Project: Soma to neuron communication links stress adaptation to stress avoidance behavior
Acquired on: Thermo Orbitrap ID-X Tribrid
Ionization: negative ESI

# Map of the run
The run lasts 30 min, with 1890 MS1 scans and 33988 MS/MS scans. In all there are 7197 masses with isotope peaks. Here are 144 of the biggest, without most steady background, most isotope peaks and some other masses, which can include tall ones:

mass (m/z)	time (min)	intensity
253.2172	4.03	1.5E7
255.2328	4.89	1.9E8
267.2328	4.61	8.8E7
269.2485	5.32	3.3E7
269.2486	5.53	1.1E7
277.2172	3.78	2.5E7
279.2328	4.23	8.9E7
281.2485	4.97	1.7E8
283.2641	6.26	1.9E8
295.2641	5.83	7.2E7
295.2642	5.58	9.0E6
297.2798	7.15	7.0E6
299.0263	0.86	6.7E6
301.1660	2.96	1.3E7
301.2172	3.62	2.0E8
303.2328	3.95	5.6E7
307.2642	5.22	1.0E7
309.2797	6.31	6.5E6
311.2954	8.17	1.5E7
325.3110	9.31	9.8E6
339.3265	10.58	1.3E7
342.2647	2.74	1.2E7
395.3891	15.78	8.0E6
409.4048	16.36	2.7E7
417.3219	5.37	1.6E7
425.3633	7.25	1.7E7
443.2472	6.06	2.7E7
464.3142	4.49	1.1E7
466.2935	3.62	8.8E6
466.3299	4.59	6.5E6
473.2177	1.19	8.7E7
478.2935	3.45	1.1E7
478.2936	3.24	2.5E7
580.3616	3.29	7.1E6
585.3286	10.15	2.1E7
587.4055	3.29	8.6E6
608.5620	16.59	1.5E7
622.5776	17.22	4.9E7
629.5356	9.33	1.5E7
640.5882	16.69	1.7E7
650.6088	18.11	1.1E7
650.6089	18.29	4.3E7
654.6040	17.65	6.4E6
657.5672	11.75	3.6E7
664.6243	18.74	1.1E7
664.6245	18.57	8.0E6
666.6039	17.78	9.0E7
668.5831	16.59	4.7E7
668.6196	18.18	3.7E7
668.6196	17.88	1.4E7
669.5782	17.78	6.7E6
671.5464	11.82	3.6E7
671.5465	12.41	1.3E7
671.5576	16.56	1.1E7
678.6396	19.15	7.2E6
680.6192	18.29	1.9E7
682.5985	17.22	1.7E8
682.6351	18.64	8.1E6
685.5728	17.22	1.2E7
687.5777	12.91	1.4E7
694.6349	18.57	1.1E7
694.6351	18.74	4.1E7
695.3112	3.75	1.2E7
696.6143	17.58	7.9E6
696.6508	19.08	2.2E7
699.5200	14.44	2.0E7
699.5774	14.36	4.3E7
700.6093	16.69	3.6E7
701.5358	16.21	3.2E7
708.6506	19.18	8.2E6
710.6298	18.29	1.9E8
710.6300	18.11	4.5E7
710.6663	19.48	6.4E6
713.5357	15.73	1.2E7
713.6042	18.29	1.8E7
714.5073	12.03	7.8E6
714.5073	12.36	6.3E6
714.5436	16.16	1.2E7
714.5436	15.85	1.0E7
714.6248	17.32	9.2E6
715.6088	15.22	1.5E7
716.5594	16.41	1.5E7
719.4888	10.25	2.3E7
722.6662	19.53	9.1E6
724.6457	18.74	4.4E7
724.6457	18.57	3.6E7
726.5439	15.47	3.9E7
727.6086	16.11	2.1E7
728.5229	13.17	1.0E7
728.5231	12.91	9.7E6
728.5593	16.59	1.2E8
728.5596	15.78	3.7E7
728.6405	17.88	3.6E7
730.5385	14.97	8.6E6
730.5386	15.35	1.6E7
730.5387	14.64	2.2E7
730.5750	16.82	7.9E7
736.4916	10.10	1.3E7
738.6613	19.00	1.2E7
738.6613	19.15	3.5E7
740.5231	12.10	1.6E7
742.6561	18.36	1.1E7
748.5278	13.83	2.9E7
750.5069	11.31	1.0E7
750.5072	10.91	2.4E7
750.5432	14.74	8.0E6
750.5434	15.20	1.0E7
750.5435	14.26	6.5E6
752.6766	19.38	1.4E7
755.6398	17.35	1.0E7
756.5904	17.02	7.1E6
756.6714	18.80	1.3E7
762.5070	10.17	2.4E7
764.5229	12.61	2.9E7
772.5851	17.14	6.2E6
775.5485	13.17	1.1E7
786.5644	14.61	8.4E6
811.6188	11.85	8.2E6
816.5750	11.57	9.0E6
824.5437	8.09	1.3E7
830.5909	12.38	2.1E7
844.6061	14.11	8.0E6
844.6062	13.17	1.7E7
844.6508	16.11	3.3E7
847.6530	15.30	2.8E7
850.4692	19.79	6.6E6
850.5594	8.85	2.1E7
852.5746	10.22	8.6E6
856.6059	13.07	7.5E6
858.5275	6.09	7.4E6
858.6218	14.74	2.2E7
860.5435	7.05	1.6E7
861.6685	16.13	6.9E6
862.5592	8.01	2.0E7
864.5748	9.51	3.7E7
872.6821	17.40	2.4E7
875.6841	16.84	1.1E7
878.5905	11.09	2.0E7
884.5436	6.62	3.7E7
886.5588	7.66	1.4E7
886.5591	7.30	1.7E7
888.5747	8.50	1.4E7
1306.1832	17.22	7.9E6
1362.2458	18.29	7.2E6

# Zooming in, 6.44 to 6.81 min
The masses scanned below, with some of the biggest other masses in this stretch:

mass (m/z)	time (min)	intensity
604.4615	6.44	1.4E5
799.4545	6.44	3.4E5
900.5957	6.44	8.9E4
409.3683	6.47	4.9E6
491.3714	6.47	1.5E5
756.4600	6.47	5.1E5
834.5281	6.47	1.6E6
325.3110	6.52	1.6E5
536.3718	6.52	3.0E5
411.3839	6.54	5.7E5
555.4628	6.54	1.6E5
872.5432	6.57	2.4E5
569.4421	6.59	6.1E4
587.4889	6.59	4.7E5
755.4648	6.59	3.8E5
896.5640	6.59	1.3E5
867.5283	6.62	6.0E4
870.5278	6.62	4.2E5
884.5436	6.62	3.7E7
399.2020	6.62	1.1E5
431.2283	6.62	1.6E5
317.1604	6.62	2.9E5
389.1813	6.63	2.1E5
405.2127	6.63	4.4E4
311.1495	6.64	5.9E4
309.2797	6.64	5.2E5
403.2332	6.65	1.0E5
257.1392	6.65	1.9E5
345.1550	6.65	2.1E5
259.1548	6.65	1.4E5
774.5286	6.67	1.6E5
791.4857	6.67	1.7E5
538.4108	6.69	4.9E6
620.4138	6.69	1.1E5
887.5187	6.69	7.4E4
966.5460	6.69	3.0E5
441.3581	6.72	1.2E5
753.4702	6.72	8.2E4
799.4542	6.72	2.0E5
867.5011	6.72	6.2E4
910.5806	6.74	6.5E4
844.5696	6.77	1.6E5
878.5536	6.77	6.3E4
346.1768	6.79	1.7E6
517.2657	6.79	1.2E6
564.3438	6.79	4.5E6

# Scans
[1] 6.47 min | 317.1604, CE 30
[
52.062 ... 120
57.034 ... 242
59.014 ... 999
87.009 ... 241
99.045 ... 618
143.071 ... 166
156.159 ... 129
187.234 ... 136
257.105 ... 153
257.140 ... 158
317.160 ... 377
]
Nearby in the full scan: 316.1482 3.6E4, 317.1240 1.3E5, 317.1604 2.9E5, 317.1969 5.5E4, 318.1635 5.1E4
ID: Ion formula C15H25O7-; adduct and structure open.
Fragment ions: 57.034: C3H5O-; 59.014: C2H3O2-; 87.009: C3H3O3-; 99.045: C5H7O2-; 143.071: C7H11O3-; 257.140: C13H21O5-; 317.160: C15H25O7- (precursor)

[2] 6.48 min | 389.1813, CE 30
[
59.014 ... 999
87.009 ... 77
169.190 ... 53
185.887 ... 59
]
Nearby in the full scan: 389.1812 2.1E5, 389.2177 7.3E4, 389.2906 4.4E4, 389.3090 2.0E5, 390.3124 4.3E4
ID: Best ion formula, uncertain: C18H29O9-. The spectrum may be mixed.
Fragment ions: 59.014: C2H3O2-; 87.009: C3H3O3-

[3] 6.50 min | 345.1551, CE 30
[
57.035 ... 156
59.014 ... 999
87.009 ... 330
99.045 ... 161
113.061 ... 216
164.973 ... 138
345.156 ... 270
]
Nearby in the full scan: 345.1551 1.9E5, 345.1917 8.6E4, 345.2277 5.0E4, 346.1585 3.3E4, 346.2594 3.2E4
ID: Ion formula C16H25O8-; adduct and structure open.
Fragment ions: 57.035: C3H5O-; 59.014: C2H3O2-; 87.009: C3H3O3-; 99.045: C5H7O2-; 113.061: C6H9O2-; 345.156: C16H25O8- (precursor)

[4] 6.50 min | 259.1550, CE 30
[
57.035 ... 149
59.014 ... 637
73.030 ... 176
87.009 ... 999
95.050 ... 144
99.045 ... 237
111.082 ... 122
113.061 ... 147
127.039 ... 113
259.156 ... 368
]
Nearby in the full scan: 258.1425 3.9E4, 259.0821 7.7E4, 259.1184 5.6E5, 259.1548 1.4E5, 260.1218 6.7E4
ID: Ion formula C13H23O5-; adduct and structure open.
Fragment ions: 57.035: C3H5O-; 59.014: C2H3O2-; 73.030: C3H5O2-; 87.009: C3H3O3-; 95.050: C6H7O-; 99.045: C5H7O2-; 111.082: C7H11O-; 113.061: C6H9O2-; 127.039: C6H7O3-; 259.156: C13H23O5- (precursor)

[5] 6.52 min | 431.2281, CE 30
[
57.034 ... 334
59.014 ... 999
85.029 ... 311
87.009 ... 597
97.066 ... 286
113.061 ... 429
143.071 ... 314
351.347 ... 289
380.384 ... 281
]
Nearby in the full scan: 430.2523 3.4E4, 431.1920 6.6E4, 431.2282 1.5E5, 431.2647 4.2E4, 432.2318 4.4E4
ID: Ion formula C21H35O9-; adduct and structure open.
Fragment ions: 57.034: C3H5O-; 59.014: C2H3O2-; 85.029: C4H5O2-; 87.009: C3H3O3-; 97.066: C6H9O-; 113.061: C6H9O2-; 143.071: C7H11O3-

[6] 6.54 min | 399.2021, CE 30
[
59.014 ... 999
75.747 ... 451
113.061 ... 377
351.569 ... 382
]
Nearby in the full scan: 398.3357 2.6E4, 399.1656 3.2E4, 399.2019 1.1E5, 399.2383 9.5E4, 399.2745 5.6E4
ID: Ion formula C20H31O8-; adduct and structure open. The spectrum may be mixed.
Fragment ions: 59.014: C2H3O2-; 113.061: C6H9O2-

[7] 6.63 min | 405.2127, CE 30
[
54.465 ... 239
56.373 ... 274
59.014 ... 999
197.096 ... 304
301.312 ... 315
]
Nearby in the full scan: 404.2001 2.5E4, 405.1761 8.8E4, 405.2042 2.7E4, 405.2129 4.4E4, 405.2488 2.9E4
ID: Best ion formula, uncertain: C19H33O9-. A better scan would help confirm this. The spectrum may be mixed.
Fragment ions: 59.014: C2H3O2-; 197.096: C14H13O-

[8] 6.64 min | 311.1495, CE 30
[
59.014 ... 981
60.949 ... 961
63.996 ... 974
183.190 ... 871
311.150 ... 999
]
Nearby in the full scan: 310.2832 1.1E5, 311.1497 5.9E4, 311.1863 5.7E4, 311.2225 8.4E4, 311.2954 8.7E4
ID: Best ion formula, uncertain: C16H23O6-. This ion alone may not settle the call. The spectrum may be mixed.
Fragment ions: 59.014: C2H3O2-; 63.996: C4O-•; 311.150: C16H23O6- (precursor)

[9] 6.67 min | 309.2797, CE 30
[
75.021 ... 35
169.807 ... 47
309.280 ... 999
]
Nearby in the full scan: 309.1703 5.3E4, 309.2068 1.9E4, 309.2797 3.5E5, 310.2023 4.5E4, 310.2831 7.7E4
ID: Best ion formula, uncertain: C20H37O2-. A better scan would help confirm this.

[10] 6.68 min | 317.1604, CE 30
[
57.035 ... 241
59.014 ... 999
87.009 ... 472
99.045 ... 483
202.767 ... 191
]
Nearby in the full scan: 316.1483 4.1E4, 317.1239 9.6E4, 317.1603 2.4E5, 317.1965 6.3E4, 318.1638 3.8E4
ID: Ion formula C15H25O7-; adduct and structure open.
Fragment ions: 57.035: C3H5O-; 59.014: C2H3O2-; 87.009: C3H3O3-; 99.045: C5H7O2-

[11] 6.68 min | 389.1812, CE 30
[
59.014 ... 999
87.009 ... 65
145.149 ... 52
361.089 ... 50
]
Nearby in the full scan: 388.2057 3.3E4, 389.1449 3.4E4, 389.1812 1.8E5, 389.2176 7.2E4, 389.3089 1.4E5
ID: Ion formula C18H29O9-; adduct and structure open.
Fragment ions: 59.014: C2H3O2-; 87.009: C3H3O3-

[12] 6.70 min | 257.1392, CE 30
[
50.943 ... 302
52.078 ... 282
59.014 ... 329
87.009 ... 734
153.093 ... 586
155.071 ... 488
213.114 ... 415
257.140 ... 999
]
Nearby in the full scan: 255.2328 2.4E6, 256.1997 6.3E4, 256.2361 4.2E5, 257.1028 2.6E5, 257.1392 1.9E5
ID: Ion formula C13H21O5-; adduct and structure open.
Fragment ions: 59.014: C2H3O2-; 87.009: C3H3O3-; 153.093: C9H13O2-; 155.071: C8H11O3-; 213.114: C11H17O4-; 257.140: C13H21O5- (precursor)

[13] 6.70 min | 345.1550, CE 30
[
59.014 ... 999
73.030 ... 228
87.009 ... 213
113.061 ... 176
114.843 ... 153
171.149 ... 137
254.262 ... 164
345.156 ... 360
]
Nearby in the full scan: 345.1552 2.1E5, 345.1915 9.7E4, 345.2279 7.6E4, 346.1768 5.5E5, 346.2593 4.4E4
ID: Ion formula C16H25O8-; adduct and structure open.
Fragment ions: 59.014: C2H3O2-; 73.030: C3H5O2-; 87.009: C3H3O3-; 113.061: C6H9O2-; 345.156: C16H25O8- (precursor)

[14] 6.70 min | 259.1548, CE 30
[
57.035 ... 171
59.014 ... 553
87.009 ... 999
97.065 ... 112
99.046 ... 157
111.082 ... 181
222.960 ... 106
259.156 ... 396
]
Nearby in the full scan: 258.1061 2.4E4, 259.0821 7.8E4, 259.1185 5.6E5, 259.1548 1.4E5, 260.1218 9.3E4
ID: Ion formula C13H23O5-; adduct and structure open.
Fragment ions: 57.035: C3H5O-; 59.014: C2H3O2-; 87.009: C3H3O3-; 97.065: C6H9O-; 99.046: C5H7O2-; 111.082: C7H11O-; 259.156: C13H23O5- (precursor)

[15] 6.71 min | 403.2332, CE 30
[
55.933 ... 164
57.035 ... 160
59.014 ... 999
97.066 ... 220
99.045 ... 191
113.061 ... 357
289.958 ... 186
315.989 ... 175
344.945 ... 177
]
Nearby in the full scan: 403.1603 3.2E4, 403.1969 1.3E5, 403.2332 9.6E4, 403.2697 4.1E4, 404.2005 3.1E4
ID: Ion formula C20H35O8-; adduct and structure open.
Fragment ions: 57.035: C3H5O-; 59.014: C2H3O2-; 97.066: C6H9O-; 99.045: C5H7O2-; 113.061: C6H9O2-

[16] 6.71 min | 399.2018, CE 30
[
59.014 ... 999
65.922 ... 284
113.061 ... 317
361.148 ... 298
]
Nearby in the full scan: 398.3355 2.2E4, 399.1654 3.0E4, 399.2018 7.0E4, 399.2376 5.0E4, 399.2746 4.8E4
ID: Ion formula C20H31O8-; adduct and structure open.
Fragment ions: 59.014: C2H3O2-; 113.061: C6H9O2-

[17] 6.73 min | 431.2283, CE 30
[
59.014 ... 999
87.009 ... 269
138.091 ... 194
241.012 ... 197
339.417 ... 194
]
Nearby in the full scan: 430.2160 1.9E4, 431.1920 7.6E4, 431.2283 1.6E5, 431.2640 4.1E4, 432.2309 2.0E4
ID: Ion formula C21H35O9-; adduct and structure open. A better scan would help confirm this.
Fragment ions: 59.014: C2H3O2-; 87.009: C3H3O3-

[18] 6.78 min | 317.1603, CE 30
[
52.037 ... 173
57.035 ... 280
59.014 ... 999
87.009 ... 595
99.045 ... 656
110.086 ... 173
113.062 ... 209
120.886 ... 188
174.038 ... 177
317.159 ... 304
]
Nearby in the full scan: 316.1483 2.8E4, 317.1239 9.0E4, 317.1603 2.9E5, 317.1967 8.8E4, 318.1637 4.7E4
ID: Ion formula C15H25O7-; adduct and structure open.
Fragment ions: 57.035: C3H5O-; 59.014: C2H3O2-; 87.009: C3H3O3-; 99.045: C5H7O2-; 113.062: C6H9O2-; 317.159: C15H25O7- (precursor)

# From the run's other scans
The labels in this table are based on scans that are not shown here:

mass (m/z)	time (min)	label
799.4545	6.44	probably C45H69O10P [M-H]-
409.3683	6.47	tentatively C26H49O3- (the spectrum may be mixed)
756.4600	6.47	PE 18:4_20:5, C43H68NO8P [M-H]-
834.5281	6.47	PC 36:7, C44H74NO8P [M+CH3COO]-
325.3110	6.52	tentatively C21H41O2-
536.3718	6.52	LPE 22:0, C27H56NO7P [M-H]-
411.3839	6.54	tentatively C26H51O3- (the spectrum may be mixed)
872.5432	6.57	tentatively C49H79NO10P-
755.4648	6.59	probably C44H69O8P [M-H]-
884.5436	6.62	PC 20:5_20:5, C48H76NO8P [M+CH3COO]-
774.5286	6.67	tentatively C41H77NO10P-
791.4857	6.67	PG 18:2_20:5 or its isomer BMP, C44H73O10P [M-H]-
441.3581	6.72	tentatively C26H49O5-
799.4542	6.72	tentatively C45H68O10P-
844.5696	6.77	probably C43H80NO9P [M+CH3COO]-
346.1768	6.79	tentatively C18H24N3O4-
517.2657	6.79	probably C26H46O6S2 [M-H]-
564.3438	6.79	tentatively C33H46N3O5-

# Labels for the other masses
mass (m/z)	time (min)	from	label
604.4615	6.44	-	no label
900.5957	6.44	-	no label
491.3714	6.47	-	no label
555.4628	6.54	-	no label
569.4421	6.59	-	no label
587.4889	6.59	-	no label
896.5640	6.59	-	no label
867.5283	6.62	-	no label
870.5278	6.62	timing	probably [M+HCOO]- of the molecule that gives 884.5436 (PC 20:5_20:5)
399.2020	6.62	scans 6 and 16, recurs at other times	C20H31O8- (the spectrum may be mixed) (perhaps background, or a peak's tail)
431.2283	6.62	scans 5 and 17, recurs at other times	C21H35O9- (perhaps background, or a peak's tail)
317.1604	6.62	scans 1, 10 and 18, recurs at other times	C15H25O7- (perhaps background, or a peak's tail)
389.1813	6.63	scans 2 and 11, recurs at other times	tentatively C18H29O9- (the spectrum may be mixed) (perhaps background, or a peak's tail)
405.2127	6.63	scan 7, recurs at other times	tentatively C19H33O9- (the spectrum may be mixed) (perhaps background, or a peak's tail)
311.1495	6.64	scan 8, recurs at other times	tentatively C16H23O6- (the spectrum may be mixed) (perhaps background, or a peak's tail)
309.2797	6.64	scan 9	tentatively C20H37O2-
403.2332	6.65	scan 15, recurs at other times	C20H35O8- (perhaps background, or a peak's tail)
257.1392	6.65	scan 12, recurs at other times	C13H21O5- (perhaps background, or a peak's tail)
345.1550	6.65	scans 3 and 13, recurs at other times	C16H25O8- (perhaps background, or a peak's tail)
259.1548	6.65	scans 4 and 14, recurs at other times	C13H23O5- (perhaps background, or a peak's tail)
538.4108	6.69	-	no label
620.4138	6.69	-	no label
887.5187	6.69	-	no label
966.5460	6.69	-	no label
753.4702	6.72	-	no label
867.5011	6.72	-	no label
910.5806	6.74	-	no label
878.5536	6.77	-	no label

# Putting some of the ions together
- At 6.62 min, 2 masses probably come from one molecule, PC 20:5_20:5 (C48H76NO8P): 884.5436 [M+CH3COO]- and 870.5278 [M+HCOO]-.